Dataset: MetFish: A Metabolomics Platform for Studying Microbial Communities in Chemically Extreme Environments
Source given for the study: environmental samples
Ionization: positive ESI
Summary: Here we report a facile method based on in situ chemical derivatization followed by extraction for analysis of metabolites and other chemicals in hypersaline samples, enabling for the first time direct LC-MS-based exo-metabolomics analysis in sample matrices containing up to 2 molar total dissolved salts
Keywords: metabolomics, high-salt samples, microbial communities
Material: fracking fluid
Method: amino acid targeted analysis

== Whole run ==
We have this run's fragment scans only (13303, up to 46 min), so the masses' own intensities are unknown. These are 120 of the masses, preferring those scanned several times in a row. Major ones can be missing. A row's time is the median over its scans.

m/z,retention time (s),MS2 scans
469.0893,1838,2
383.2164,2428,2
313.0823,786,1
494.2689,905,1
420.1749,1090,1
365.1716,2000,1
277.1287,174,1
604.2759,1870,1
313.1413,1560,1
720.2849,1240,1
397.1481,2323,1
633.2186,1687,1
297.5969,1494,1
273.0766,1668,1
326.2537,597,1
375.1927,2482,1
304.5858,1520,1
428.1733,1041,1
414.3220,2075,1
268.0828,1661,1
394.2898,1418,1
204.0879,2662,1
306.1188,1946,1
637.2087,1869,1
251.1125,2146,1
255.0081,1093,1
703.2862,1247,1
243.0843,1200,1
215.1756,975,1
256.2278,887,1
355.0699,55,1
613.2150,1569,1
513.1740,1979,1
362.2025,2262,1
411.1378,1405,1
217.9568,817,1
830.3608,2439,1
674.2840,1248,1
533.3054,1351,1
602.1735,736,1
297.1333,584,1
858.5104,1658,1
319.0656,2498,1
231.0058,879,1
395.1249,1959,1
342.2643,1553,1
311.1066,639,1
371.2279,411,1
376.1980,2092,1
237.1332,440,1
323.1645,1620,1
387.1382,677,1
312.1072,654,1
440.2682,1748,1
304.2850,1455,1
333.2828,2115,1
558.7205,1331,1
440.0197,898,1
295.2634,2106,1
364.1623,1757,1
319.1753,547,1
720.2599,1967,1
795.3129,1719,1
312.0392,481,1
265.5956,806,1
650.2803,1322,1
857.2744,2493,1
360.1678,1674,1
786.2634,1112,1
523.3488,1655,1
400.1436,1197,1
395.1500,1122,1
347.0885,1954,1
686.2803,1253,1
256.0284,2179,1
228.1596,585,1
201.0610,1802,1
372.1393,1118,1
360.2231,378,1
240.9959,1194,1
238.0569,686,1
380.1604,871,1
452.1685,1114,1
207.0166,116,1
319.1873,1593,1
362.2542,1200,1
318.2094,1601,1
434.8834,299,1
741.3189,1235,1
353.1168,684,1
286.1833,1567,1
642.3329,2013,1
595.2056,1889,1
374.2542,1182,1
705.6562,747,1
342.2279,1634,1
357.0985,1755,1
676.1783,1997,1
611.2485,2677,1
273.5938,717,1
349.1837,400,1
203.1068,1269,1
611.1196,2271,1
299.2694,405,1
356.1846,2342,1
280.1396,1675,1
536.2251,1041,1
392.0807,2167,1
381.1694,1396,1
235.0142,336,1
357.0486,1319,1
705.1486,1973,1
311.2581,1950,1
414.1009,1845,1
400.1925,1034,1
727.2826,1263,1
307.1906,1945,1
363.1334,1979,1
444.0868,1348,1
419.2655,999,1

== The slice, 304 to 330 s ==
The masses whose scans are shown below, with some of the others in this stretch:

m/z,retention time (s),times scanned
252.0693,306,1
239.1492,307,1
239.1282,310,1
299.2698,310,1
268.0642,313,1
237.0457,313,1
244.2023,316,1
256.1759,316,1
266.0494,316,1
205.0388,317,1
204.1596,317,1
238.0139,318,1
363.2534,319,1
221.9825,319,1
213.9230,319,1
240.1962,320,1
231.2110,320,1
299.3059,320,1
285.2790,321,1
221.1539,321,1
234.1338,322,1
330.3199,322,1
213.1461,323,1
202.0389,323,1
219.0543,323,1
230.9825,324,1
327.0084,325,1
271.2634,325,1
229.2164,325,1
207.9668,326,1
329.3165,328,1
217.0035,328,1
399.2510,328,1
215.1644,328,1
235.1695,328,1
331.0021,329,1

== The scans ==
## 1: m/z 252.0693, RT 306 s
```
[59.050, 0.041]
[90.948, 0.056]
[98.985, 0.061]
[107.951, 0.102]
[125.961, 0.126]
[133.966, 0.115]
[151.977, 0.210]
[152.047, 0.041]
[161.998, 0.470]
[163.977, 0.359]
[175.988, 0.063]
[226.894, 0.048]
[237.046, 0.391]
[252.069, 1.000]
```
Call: Ion C12H14NO3S+, likely [M+H]+ of C12H13NO3S; structure open.

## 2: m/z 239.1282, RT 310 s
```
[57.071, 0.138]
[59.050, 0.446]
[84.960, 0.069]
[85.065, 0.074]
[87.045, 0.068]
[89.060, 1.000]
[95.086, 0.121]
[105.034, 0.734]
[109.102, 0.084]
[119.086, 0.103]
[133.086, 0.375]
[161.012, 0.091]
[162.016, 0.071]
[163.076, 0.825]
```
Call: Ion C13H19O4+, likely [M+H]+ of C13H18O4; structure open.
Peak formulas, by exact mass:
57.071: C4H9+
59.050: C3H7O+
85.065: C5H9O+
87.045: C4H7O2+
89.060: C4H9O2+
95.086: C7H11+
105.034: C7H5O+
109.102: C8H13+
119.086: C9H11+
133.086: C6H13O3+
163.076: C10H11O2+ loss of C3H8O2

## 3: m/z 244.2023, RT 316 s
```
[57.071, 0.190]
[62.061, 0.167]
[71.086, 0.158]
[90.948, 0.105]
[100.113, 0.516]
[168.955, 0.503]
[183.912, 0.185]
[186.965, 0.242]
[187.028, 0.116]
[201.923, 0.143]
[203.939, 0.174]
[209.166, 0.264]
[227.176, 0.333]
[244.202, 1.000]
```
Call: Best ion formula, uncertain: C12H26N3O2+.

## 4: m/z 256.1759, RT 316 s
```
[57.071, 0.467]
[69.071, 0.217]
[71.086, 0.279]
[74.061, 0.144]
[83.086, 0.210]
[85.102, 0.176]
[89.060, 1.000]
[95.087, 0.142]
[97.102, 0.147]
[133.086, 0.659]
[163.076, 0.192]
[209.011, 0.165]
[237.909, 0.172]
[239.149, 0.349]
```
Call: Best ion formula, uncertain: C10H26NO6+.
Peak formulas, by exact mass:
57.071: C4H9+
69.071: C5H9+
71.086: C5H11+
74.061: C3H8NO+
83.086: C6H11+
85.102: C6H13+
89.060: C4H9O2+
95.087: C7H11+
97.102: C7H13+
133.086: C6H13O3+

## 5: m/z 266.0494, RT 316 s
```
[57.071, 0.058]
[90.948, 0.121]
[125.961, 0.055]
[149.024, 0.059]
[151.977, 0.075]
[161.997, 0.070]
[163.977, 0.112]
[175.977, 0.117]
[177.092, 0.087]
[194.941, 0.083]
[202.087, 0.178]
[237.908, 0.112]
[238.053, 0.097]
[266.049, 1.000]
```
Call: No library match. No formula scored well. Small ions: 57.071 C4H9+.

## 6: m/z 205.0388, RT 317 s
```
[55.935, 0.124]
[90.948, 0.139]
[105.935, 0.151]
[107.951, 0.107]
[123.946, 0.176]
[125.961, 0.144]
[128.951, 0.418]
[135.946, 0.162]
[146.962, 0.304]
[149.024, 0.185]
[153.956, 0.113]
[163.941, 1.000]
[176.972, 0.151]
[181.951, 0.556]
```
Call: Likely inorganic or metal-containing ion.

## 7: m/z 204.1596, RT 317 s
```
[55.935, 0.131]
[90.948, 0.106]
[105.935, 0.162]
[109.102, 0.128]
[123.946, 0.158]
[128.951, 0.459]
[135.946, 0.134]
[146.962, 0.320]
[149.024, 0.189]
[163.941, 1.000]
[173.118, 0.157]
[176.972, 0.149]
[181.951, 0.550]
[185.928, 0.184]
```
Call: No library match. No formula scored well. Losses from the precursor: CH5N to 173.118.

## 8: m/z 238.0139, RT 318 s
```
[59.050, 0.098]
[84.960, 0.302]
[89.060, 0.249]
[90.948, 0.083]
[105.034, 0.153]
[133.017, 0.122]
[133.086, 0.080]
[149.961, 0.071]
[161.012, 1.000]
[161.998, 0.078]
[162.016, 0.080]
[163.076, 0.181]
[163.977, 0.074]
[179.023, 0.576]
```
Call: Likely calcium adduct ion: CaC8H7N4ONa+.

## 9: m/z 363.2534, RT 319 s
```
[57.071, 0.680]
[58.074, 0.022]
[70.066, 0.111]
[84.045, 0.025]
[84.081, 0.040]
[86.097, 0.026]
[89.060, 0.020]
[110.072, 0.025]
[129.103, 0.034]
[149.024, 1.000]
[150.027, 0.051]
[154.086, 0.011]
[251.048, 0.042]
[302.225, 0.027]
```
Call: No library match. No formula scored well. Small ions: 70.066 C4H8N+, 57.071 C4H9+.

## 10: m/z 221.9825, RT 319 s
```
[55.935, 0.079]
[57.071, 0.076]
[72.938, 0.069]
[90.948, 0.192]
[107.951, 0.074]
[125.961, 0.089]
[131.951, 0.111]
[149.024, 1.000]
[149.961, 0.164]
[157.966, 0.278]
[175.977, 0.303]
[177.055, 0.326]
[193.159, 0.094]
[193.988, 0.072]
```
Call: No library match. No formula scored well. Losses from the precursor: CH2O2 to 175.977, CH2O2 + H2O to 157.966.

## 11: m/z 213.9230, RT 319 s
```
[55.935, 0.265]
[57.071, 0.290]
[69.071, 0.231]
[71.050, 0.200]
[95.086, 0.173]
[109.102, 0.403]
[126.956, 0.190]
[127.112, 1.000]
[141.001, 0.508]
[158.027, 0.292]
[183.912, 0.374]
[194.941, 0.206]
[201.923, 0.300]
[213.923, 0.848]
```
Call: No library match. No formula scored well. Losses from the precursor: CH2O to 183.912.

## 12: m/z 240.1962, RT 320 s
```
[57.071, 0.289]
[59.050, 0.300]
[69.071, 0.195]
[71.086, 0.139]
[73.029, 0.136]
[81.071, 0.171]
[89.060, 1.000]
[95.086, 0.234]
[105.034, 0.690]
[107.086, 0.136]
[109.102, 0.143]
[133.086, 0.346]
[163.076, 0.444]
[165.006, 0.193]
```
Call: Ion C14H26NO2+, likely [M+NH4]+ of C14H22O2; structure open.
Peak formulas, by exact mass:
57.071: C4H9+
59.050: C3H7O+
69.071: C5H9+
71.086: C5H11+
73.029: C3H5O2+
81.071: C6H9+
95.086: C7H11+
105.034: C7H5O+
107.086: C8H11+
109.102: C8H13+

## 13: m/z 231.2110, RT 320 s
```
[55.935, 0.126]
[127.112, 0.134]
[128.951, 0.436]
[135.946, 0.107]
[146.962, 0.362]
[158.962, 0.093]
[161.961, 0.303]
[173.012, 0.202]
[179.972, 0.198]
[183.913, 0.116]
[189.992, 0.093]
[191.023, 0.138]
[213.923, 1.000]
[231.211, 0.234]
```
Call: Best ion formula, uncertain: C17H27+. This spectrum alone may not be enough to confirm it. Much of the strong signal is not assigned to this ion.

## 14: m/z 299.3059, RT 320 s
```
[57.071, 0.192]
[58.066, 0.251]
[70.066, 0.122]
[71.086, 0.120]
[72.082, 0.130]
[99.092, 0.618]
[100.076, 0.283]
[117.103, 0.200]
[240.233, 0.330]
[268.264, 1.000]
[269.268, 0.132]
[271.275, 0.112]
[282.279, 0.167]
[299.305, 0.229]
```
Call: Ion C18H39N2O+, likely [M+H]+ of C18H38N2O; structure open.
Structure candidates for C18H38N2O [M+H]+, most likely first:
N-[3-(methylamino)propyl]tetradecanamide, CCCCCCCCCCCCCC(=O)NCCCNC, p=18%
other, p=82%
Peak formulas, by exact mass:
57.071: C4H9+
58.066: C3H8N+
70.066: C4H8N+
71.086: C5H11+
72.082: C4H10N+
99.092: C5H11N2+
100.076: C5H10NO+
117.103: C5H13N2O+
240.233: C15H30NO+ loss of C3H9N
268.264: C17H34NO+ loss of CH5N
271.275: C16H35N2O+ loss of C2H4
299.305: precursor

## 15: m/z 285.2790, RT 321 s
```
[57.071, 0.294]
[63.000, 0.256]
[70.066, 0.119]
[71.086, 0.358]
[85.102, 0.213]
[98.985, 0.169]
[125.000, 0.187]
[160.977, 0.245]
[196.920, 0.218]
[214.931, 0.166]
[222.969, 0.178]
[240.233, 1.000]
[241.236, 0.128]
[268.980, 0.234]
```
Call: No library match. No formula scored well. Small ions: 85.102 C6H13+, 71.086 C5H11+, 70.066 C4H8N+, 57.071 C4H9+.

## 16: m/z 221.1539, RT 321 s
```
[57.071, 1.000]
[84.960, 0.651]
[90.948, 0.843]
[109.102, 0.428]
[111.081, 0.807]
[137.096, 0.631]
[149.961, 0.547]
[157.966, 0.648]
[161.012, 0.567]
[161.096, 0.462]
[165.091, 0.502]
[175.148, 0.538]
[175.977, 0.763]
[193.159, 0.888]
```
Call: Ion formula C14H21O2+; adduct and structure open. Much of the strong signal is not assigned to this ion.

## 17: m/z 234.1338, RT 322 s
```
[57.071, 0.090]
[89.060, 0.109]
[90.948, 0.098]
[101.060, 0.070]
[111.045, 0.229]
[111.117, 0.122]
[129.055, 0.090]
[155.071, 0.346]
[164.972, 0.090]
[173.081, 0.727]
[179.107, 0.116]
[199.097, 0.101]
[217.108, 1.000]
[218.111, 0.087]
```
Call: Ion formula C10H20NO5+; adduct and structure open.
Peak formulas, by exact mass:
57.071: C4H9+
89.060: C4H9O2+
101.060: C5H9O2+
111.045: C6H7O2+
111.117: C8H15+
129.055: C6H9O3+
155.071: C8H11O3+
173.081: C8H13O4+ loss of C2H7NO
199.097: C10H15O4+ loss of H2O + NH3
217.108: C10H17O5+ loss of NH3

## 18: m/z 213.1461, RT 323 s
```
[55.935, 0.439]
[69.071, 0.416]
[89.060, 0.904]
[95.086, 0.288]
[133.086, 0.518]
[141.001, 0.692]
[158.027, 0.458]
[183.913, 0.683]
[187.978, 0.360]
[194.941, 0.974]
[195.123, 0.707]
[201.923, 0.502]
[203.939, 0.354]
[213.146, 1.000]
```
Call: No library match. No formula scored well. Small ions: 89.060 C4H9O2+.

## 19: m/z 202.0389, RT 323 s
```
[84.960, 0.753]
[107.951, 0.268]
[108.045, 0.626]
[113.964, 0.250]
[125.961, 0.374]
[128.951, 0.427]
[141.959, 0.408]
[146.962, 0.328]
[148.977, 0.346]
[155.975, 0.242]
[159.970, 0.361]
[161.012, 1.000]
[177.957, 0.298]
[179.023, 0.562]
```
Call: Likely inorganic or metal-containing ion.

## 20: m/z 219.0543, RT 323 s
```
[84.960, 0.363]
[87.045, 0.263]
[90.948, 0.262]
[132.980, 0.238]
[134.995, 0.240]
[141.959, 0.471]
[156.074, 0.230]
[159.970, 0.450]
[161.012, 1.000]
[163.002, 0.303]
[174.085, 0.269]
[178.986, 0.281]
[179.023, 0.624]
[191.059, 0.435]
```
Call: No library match. No formula scored well. Losses from the precursor: CO to 191.059. Small ions: 87.045 C4H7O2+.

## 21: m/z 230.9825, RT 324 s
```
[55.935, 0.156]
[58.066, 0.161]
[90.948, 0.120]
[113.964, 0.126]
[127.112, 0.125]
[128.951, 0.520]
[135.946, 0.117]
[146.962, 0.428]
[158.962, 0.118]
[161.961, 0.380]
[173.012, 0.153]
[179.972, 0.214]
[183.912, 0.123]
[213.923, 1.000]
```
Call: Likely inorganic or metal-containing ion.

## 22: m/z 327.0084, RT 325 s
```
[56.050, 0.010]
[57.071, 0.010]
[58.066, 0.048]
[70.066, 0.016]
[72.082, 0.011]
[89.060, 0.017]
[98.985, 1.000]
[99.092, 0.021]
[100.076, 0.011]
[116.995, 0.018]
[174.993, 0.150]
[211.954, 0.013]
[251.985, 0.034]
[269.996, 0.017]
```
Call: Best ion formula, uncertain: C9H19Cl3O4P+. This spectrum alone may not be enough to confirm it.

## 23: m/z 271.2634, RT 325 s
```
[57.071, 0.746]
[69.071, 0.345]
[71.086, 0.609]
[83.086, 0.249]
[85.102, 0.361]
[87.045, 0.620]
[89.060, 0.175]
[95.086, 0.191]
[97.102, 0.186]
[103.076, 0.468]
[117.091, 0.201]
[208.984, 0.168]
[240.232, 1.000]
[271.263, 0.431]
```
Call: Ion C17H35O2+, likely [M+H]+ of C17H34O2; structure open.
Peak formulas, by exact mass:
57.071: C4H9+
69.071: C5H9+
71.086: C5H11+
83.086: C6H11+
85.102: C6H13+
87.045: C4H7O2+
95.086: C7H11+
97.102: C7H13+
103.076: C5H11O2+
117.091: C6H13O2+
271.263: precursor

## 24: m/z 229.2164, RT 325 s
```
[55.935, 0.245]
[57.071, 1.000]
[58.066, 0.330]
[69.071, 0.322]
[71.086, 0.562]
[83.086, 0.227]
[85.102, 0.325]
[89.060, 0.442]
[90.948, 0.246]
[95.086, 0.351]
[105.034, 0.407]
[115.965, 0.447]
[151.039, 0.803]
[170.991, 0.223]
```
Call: Ion C14H29O2+, likely [M+H]+ of C14H28O2; structure open.
Peak formulas, by exact mass:
57.071: C4H9+
69.071: C5H9+
71.086: C5H11+
83.086: C6H11+
85.102: C6H13+
95.086: C7H11+

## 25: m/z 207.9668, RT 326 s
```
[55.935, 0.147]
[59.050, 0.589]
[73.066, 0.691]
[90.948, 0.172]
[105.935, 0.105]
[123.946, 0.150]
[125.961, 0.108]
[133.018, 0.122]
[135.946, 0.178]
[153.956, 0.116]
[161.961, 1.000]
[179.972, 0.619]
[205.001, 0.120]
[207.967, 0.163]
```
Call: Likely inorganic or metal-containing ion.

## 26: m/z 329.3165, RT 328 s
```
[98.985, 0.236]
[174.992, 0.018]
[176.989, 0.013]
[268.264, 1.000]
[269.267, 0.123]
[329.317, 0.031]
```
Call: Tentatively N,N-dimethyl-3-(tetradecanoylamino)propan-1-amine oxide, CCCCCCCCCCCCCC(=O)NCCC[N+](C)(C)[O-] or a related isomer (C19H40N2O2, [M+H]+).
Peak formulas, by exact mass:
268.264: C17H34NO+ loss of C2H7NO
329.317: precursor

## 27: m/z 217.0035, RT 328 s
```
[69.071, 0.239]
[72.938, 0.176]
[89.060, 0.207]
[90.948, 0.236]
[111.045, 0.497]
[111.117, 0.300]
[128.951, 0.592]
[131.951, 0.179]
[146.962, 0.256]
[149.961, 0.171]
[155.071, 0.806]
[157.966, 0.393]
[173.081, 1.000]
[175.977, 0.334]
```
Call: Likely inorganic or metal-containing ion.

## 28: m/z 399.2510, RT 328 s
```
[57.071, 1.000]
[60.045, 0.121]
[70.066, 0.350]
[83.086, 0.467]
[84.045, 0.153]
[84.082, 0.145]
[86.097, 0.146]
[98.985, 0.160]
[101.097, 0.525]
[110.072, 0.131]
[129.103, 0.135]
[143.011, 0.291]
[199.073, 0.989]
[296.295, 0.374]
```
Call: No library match. No formula scored well. Small ions: 129.103 C6H13N2O+, 110.072 C5H8N3+, 101.097 C6H13O+, 86.097 C5H12N+, 84.082 C5H10N+, 84.045 C4H6NO+, 83.086 C6H11+, 70.066 C4H8N+, 60.045 C2H6NO+, 57.071 C4H9+.

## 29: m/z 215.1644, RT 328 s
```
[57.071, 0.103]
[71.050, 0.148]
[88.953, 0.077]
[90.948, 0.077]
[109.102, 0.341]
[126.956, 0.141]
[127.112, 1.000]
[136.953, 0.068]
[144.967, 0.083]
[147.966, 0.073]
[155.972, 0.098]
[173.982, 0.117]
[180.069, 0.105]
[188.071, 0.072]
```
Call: Ion C12H23O3+, likely [M+H]+ of C12H22O3; structure open.
Peak formulas, by exact mass:
57.071: C4H9+
71.050: C4H7O+
109.102: C8H13+
127.112: C8H15O+ loss of C4H8O2

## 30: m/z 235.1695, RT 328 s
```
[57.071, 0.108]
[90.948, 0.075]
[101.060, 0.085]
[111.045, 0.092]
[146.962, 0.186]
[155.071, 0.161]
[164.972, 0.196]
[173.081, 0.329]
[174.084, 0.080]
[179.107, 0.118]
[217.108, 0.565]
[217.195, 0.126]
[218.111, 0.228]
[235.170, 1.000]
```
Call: Ion C15H23O2+, likely [M+H]+ of C15H22O2; structure open. Much of the strong signal is not assigned to this ion.

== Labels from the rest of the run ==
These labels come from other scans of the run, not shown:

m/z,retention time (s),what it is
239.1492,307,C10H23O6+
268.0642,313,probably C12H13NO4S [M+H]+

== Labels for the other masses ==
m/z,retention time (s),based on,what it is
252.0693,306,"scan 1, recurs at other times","probably C12H13NO3S [M+H]+ (perhaps background, or a peak's tail)"
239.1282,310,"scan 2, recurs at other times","probably C13H18O4 [M+H]+ (perhaps background, or a peak's tail)"
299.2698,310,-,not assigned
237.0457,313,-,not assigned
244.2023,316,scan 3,tentatively C12H26N3O2+
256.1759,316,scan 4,tentatively C10H26NO6+
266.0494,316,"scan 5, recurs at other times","not assigned (perhaps background, or a peak's tail)"
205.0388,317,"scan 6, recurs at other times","probably an inorganic or metal-containing ion (perhaps background, or a peak's tail)"
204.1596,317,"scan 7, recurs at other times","not assigned (perhaps background, or a peak's tail)"
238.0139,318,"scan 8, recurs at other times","probably a calcium adduct ion (perhaps background, or a peak's tail)"
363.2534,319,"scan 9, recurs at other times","not assigned (perhaps background, or a peak's tail)"
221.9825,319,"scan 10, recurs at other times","not assigned (perhaps background, or a peak's tail)"
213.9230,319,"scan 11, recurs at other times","not assigned (perhaps background, or a peak's tail)"
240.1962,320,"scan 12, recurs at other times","probably C14H22O2 [M+NH4]+ (perhaps background, or a peak's tail)"
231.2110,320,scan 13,tentatively C17H27+ (the spectrum may be mixed)
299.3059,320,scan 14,probably C18H38N2O [M+H]+
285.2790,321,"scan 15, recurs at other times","not assigned (perhaps background, or a peak's tail)"
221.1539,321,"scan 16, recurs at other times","probably C14H21O2+ (the spectrum may be mixed) (perhaps background, or a peak's tail)"
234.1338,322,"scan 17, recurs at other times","C10H20NO5+ (perhaps background, or a peak's tail)"
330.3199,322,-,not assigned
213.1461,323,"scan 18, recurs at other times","not assigned (perhaps background, or a peak's tail)"
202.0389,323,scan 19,probably an inorganic or metal-containing ion
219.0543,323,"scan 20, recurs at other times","not assigned (perhaps background, or a peak's tail)"
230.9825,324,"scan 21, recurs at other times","probably an inorganic or metal-containing ion (perhaps background, or a peak's tail)"
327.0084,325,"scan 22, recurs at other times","tentatively C9H19Cl3O4P+ (perhaps background, or a peak's tail)"
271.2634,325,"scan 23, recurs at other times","probably C17H34O2 [M+H]+ (perhaps background, or a peak's tail)"
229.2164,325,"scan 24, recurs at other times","probably C14H28O2 [M+H]+ (perhaps background, or a peak's tail)"
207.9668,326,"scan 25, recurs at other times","probably an inorganic or metal-containing ion (perhaps background, or a peak's tail)"
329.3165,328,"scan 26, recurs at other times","tentatively N,N-dimethyl-3-(tetradecanoylamino)propan-1-amine oxide or an isomer, C19H40N2O2 [M+H]+, usually a lab contaminant (perhaps background, or a peak's tail)"
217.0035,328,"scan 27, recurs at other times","probably an inorganic or metal-containing ion (perhaps background, or a peak's tail)"
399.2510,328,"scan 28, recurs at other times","not assigned (perhaps background, or a peak's tail)"
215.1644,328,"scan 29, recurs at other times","probably C12H22O3 [M+H]+ (perhaps background, or a peak's tail)"
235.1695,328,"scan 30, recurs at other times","probably C15H22O2 [M+H]+ (the spectrum may be mixed) (perhaps background, or a peak's tail)"
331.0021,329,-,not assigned